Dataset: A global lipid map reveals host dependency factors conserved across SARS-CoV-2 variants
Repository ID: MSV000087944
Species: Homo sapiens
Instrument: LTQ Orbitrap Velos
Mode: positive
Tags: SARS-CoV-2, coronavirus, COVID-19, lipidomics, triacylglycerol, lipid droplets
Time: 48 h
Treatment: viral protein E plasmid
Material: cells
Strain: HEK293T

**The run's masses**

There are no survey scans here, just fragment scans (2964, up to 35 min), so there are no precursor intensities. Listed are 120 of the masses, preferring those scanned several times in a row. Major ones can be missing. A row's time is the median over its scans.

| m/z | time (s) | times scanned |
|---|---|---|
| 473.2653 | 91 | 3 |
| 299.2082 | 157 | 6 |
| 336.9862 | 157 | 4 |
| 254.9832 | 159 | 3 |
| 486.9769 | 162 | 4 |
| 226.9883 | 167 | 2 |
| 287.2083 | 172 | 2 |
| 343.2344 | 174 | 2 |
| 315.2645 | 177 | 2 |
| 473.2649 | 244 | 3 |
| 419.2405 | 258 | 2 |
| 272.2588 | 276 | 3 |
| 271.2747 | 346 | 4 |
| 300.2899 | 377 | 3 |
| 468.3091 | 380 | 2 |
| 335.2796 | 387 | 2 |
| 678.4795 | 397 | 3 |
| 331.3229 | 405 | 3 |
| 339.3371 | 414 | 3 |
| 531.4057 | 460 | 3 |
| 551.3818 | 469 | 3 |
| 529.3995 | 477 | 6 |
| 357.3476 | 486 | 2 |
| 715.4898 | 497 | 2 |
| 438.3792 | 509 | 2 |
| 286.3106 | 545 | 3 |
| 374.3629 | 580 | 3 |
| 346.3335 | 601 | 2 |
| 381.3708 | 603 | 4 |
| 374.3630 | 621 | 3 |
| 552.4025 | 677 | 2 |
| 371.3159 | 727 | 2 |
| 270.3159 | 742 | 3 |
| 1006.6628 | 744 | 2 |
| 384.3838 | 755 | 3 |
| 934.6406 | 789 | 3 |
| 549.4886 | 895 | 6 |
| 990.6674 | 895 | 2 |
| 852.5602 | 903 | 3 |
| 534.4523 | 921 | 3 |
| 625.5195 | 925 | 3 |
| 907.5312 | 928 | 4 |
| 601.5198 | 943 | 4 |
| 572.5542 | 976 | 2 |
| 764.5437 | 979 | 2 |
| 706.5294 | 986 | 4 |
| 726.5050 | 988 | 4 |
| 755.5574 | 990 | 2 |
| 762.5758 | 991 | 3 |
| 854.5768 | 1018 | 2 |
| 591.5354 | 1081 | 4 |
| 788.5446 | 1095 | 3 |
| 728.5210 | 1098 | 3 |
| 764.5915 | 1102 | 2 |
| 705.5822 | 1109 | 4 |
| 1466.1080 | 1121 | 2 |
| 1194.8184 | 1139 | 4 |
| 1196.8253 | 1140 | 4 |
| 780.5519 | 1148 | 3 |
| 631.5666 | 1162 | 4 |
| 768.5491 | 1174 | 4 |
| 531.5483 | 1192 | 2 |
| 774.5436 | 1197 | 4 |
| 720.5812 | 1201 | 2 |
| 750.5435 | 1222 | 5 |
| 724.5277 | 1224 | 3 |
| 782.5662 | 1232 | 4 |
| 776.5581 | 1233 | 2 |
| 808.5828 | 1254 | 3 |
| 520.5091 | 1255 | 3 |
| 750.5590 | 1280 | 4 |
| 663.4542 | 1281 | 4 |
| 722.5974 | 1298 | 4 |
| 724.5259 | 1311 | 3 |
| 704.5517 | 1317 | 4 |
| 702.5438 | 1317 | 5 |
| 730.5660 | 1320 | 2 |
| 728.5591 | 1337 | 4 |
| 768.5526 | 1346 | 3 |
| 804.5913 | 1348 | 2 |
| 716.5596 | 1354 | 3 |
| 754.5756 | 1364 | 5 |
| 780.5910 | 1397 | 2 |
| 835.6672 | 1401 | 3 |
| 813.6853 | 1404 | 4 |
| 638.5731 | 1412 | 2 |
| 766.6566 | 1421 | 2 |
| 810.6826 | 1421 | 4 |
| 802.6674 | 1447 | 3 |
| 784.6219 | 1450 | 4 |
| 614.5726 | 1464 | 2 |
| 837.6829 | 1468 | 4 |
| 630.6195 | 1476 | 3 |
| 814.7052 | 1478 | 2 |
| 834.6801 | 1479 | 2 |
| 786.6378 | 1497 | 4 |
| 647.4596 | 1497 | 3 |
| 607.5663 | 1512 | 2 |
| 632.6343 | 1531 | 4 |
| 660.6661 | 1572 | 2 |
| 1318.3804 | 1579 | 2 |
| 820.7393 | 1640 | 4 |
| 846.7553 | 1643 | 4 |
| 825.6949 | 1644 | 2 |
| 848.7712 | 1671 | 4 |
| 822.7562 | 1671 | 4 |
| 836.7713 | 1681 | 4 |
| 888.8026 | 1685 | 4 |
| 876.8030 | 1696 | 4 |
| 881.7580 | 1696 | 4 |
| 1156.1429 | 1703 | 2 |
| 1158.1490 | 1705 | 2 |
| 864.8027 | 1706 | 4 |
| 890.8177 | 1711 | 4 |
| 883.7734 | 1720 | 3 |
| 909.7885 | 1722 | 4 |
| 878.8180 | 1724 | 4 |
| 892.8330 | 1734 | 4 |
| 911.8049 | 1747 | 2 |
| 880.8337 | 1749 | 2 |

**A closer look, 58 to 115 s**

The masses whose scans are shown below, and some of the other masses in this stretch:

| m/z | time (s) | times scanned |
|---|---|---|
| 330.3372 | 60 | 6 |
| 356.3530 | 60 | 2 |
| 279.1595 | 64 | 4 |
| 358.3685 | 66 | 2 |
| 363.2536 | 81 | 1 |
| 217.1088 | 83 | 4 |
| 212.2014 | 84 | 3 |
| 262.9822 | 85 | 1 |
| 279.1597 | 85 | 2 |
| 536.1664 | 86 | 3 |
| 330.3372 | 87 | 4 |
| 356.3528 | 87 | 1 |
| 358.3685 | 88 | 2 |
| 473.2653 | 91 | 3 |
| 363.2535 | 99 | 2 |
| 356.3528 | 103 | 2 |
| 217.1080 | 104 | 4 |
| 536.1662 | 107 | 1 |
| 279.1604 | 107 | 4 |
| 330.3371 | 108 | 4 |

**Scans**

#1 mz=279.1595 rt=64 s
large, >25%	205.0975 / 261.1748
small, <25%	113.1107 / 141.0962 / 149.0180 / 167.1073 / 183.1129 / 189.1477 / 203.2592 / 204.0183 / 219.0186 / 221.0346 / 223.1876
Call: Tentative composition C16H23O4+. This scan alone may not settle the call. Some main peaks are unassigned, so the spectrum may be mixed.

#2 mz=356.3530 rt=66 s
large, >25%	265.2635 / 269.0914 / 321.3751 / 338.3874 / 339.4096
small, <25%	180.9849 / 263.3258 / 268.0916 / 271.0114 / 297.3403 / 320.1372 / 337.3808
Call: Tentative composition C22H46NO2+. Some main peaks are unassigned, so the spectrum may be mixed.

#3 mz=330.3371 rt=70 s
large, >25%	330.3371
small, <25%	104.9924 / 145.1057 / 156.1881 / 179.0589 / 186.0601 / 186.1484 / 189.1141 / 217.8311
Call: Tentative composition C20H44NO2+.

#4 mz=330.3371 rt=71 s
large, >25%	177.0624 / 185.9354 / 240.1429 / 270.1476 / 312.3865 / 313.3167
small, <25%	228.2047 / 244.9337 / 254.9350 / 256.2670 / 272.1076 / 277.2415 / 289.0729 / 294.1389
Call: Tentative composition C20H44NO2+. Some main peaks are unassigned, so the spectrum may be mixed.

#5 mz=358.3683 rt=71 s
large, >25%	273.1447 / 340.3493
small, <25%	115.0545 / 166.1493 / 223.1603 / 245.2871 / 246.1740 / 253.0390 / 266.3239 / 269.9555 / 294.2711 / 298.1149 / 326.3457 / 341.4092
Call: Tentative composition C22H48NO2+. Some main peaks are unassigned, so the spectrum may be mixed.

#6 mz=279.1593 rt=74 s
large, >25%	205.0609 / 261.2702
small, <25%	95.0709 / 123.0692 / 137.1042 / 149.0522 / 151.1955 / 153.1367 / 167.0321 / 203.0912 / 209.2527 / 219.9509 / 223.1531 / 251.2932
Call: Tentative composition C16H23O4+. This scan alone may not settle the call. Some main peaks are unassigned, so the spectrum may be mixed.

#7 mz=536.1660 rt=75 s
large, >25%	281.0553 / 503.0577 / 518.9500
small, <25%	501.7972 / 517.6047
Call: Reads as siloxane background ion. This scan alone may not settle the call. Estimated probability 0.93.

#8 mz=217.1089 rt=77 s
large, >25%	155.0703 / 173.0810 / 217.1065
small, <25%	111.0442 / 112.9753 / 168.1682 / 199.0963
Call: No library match. Formula: undetermined. Small ions: 173.0810 C8H13O4+, 155.0703 C8H11O3+, 111.0442 C6H7O2+.

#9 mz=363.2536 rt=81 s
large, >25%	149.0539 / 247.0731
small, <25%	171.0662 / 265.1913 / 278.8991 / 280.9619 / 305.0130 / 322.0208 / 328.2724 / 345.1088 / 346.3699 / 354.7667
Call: Tentative composition C22H35O4+. This scan alone may not settle the call. Some main peaks are unassigned, so the spectrum may be mixed.

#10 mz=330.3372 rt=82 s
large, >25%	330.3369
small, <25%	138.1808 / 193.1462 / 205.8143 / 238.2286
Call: Tentative composition C20H44NO2+.

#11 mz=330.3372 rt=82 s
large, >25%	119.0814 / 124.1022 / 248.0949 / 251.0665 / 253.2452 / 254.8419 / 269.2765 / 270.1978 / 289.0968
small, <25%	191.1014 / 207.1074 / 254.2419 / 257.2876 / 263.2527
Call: Tentative composition C20H44NO2+. Some main peaks are unassigned, so the spectrum may be mixed.

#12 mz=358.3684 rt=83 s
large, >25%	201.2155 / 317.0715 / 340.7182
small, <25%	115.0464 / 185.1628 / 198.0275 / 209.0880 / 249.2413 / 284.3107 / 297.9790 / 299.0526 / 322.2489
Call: Tentative composition C22H48NO2+. Some main peaks are unassigned, so the spectrum may be mixed.

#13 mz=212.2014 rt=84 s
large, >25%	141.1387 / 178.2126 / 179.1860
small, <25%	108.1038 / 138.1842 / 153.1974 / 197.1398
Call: Tentative composition C13H26NO+. Some main peaks are unassigned, so the spectrum may be mixed.

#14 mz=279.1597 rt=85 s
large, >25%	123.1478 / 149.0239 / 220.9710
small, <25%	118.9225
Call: Tentative composition C16H23O4+.

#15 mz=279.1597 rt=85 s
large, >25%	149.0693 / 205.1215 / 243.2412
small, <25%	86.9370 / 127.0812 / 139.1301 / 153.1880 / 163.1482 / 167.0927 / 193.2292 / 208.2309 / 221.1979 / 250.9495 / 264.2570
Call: Tentative composition C16H23O4+. Some main peaks are unassigned, so the spectrum may be mixed.

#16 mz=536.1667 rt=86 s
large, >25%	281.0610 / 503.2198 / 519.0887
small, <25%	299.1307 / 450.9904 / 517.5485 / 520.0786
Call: Reads as siloxane background ion. This scan alone may not settle the call. Estimated probability 0.92.

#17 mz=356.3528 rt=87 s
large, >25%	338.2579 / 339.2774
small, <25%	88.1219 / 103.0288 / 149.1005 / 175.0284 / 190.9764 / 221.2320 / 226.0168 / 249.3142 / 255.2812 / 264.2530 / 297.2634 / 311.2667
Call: Composition C22H46NO2+; not identified further. Some main peaks are unassigned, so the spectrum may be mixed.

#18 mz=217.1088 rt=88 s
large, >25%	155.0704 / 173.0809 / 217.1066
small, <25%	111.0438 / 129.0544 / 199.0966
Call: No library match. Formula: undetermined. Small ions: 155.0704 C8H11O3+, 111.0438 C6H7O2+.

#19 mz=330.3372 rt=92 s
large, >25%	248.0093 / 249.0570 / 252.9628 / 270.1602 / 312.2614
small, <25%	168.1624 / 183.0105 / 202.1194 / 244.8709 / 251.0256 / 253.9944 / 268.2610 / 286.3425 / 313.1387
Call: Tentative composition C20H44NO2+. Some main peaks are unassigned, so the spectrum may be mixed.

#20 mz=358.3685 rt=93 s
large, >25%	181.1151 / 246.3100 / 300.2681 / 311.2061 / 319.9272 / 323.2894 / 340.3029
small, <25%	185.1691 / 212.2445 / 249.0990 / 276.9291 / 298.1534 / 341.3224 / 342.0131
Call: Tentative composition C22H48NO2+. Some main peaks are unassigned, so the spectrum may be mixed.

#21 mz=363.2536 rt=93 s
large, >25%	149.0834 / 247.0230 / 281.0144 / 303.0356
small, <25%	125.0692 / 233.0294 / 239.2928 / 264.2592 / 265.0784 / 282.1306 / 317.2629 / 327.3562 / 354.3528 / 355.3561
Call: Tentative composition C22H35O4+. This scan alone may not settle the call. Some main peaks are unassigned, so the spectrum may be mixed.

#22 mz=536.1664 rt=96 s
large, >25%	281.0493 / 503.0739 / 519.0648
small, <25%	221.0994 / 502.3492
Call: Reads as siloxane background ion. This scan alone may not settle the call. Estimated probability 0.93.

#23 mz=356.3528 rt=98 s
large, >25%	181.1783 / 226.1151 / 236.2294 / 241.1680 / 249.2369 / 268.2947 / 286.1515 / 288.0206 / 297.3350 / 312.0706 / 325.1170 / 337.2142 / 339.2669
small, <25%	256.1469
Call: Tentative composition C22H46NO2+. Some main peaks are unassigned, so the spectrum may be mixed.

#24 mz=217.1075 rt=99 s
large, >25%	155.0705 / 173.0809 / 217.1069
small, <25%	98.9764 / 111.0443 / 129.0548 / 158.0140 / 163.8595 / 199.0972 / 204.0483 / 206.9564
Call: Tentative composition C10H17O5+. The call may need more than this one scan. Estimated probability 0.73.
Chance of each structure: bis(2-hydroxyethyl) hexanedioate, O=C(CCCCC(=O)OCCO)OCCO as [M+H-H2O]+ (9%); Lactone G (AA-DEG), O=C1CCCCC(=O)OCCOCCO1 as [M+H]+ (9%); 6-[2-(2-hydroxyethoxy)ethoxy]-6-oxohexanoic acid, O=C(O)CCCCC(=O)OCCOCCO as [M+H-H2O]+ (6%); not listed (76%)
Peaks: 111.0443 C6H7O2+; 129.0548 C6H9O3+ (loss of C4H8O2); 155.0705 C8H11O3+ (loss of C2H6O2); 173.0809 C8H13O4+ (loss of C2H4O); 199.0972 C10H15O4+ (loss of H2O); 217.1069 C10H17O5+ (precursor)

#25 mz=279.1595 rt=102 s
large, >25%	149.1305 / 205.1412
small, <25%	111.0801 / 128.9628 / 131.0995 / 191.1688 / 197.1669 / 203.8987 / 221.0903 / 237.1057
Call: Tentative composition C16H23O4+. This scan alone may not settle the call. Some main peaks are unassigned, so the spectrum may be mixed.

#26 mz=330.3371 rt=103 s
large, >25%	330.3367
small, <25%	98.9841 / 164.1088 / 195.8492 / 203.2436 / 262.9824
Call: Tentative composition C20H44NO2+.

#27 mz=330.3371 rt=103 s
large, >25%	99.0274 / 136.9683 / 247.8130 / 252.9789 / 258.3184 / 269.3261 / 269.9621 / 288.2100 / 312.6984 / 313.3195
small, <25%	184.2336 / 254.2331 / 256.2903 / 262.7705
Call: Tentative composition C20H44NO2+. Some main peaks are unassigned, so the spectrum may be mixed.

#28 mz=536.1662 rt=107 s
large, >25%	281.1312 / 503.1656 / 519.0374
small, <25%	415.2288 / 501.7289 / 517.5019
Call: Reads as siloxane background ion. This scan alone may not settle the call. Estimated probability 0.93.

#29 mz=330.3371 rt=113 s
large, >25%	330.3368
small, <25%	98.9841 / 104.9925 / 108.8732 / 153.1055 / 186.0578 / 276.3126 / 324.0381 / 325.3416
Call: Tentative composition C20H44NO2+.

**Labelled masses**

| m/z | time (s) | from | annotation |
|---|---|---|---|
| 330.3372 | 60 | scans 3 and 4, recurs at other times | tentatively C20H44NO2+ (perhaps background, or a peak's tail) |
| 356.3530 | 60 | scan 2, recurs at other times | tentatively C22H46NO2+ (the spectrum may be mixed) (perhaps background, or a peak's tail) |
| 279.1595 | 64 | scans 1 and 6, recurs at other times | tentatively C16H23O4+ (the spectrum may be mixed) (perhaps background, or a peak's tail) |
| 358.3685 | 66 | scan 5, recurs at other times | tentatively C22H48NO2+ (the spectrum may be mixed) (perhaps background, or a peak's tail) |
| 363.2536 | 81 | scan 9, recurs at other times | tentatively C22H35O4+ (the spectrum may be mixed) (perhaps background, or a peak's tail) |
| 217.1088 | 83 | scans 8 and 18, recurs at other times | unknown (perhaps background, or a peak's tail) |
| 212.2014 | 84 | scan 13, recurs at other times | tentatively C13H26NO+ (the spectrum may be mixed) (perhaps background, or a peak's tail) |
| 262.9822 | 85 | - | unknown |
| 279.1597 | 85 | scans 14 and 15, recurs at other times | tentatively C16H23O4+ (perhaps background, or a peak's tail) |
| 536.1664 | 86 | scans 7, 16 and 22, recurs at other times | probably a siloxane background ion (perhaps background, or a peak's tail) |
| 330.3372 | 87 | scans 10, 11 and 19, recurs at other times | tentatively C20H44NO2+ (perhaps background, or a peak's tail) |
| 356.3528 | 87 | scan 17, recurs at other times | probably C22H46NO2+ (the spectrum may be mixed) (perhaps background, or a peak's tail) |
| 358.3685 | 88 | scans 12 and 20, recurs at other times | tentatively C22H48NO2+ (the spectrum may be mixed) (perhaps background, or a peak's tail) |
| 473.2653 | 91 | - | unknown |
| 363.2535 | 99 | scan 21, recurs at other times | tentatively C22H35O4+ (the spectrum may be mixed) (perhaps background, or a peak's tail) |
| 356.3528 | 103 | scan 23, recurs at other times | tentatively C22H46NO2+ (the spectrum may be mixed) (perhaps background, or a peak's tail) |
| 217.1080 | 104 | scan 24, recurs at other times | tentatively C10H17O5+ (perhaps background, or a peak's tail) |
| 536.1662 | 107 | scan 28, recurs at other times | probably a siloxane background ion (perhaps background, or a peak's tail) |
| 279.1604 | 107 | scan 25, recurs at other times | tentatively C16H23O4+ (the spectrum may be mixed) (perhaps background, or a peak's tail) |
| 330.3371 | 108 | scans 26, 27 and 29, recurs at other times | tentatively C20H44NO2+ (perhaps background, or a peak's tail) |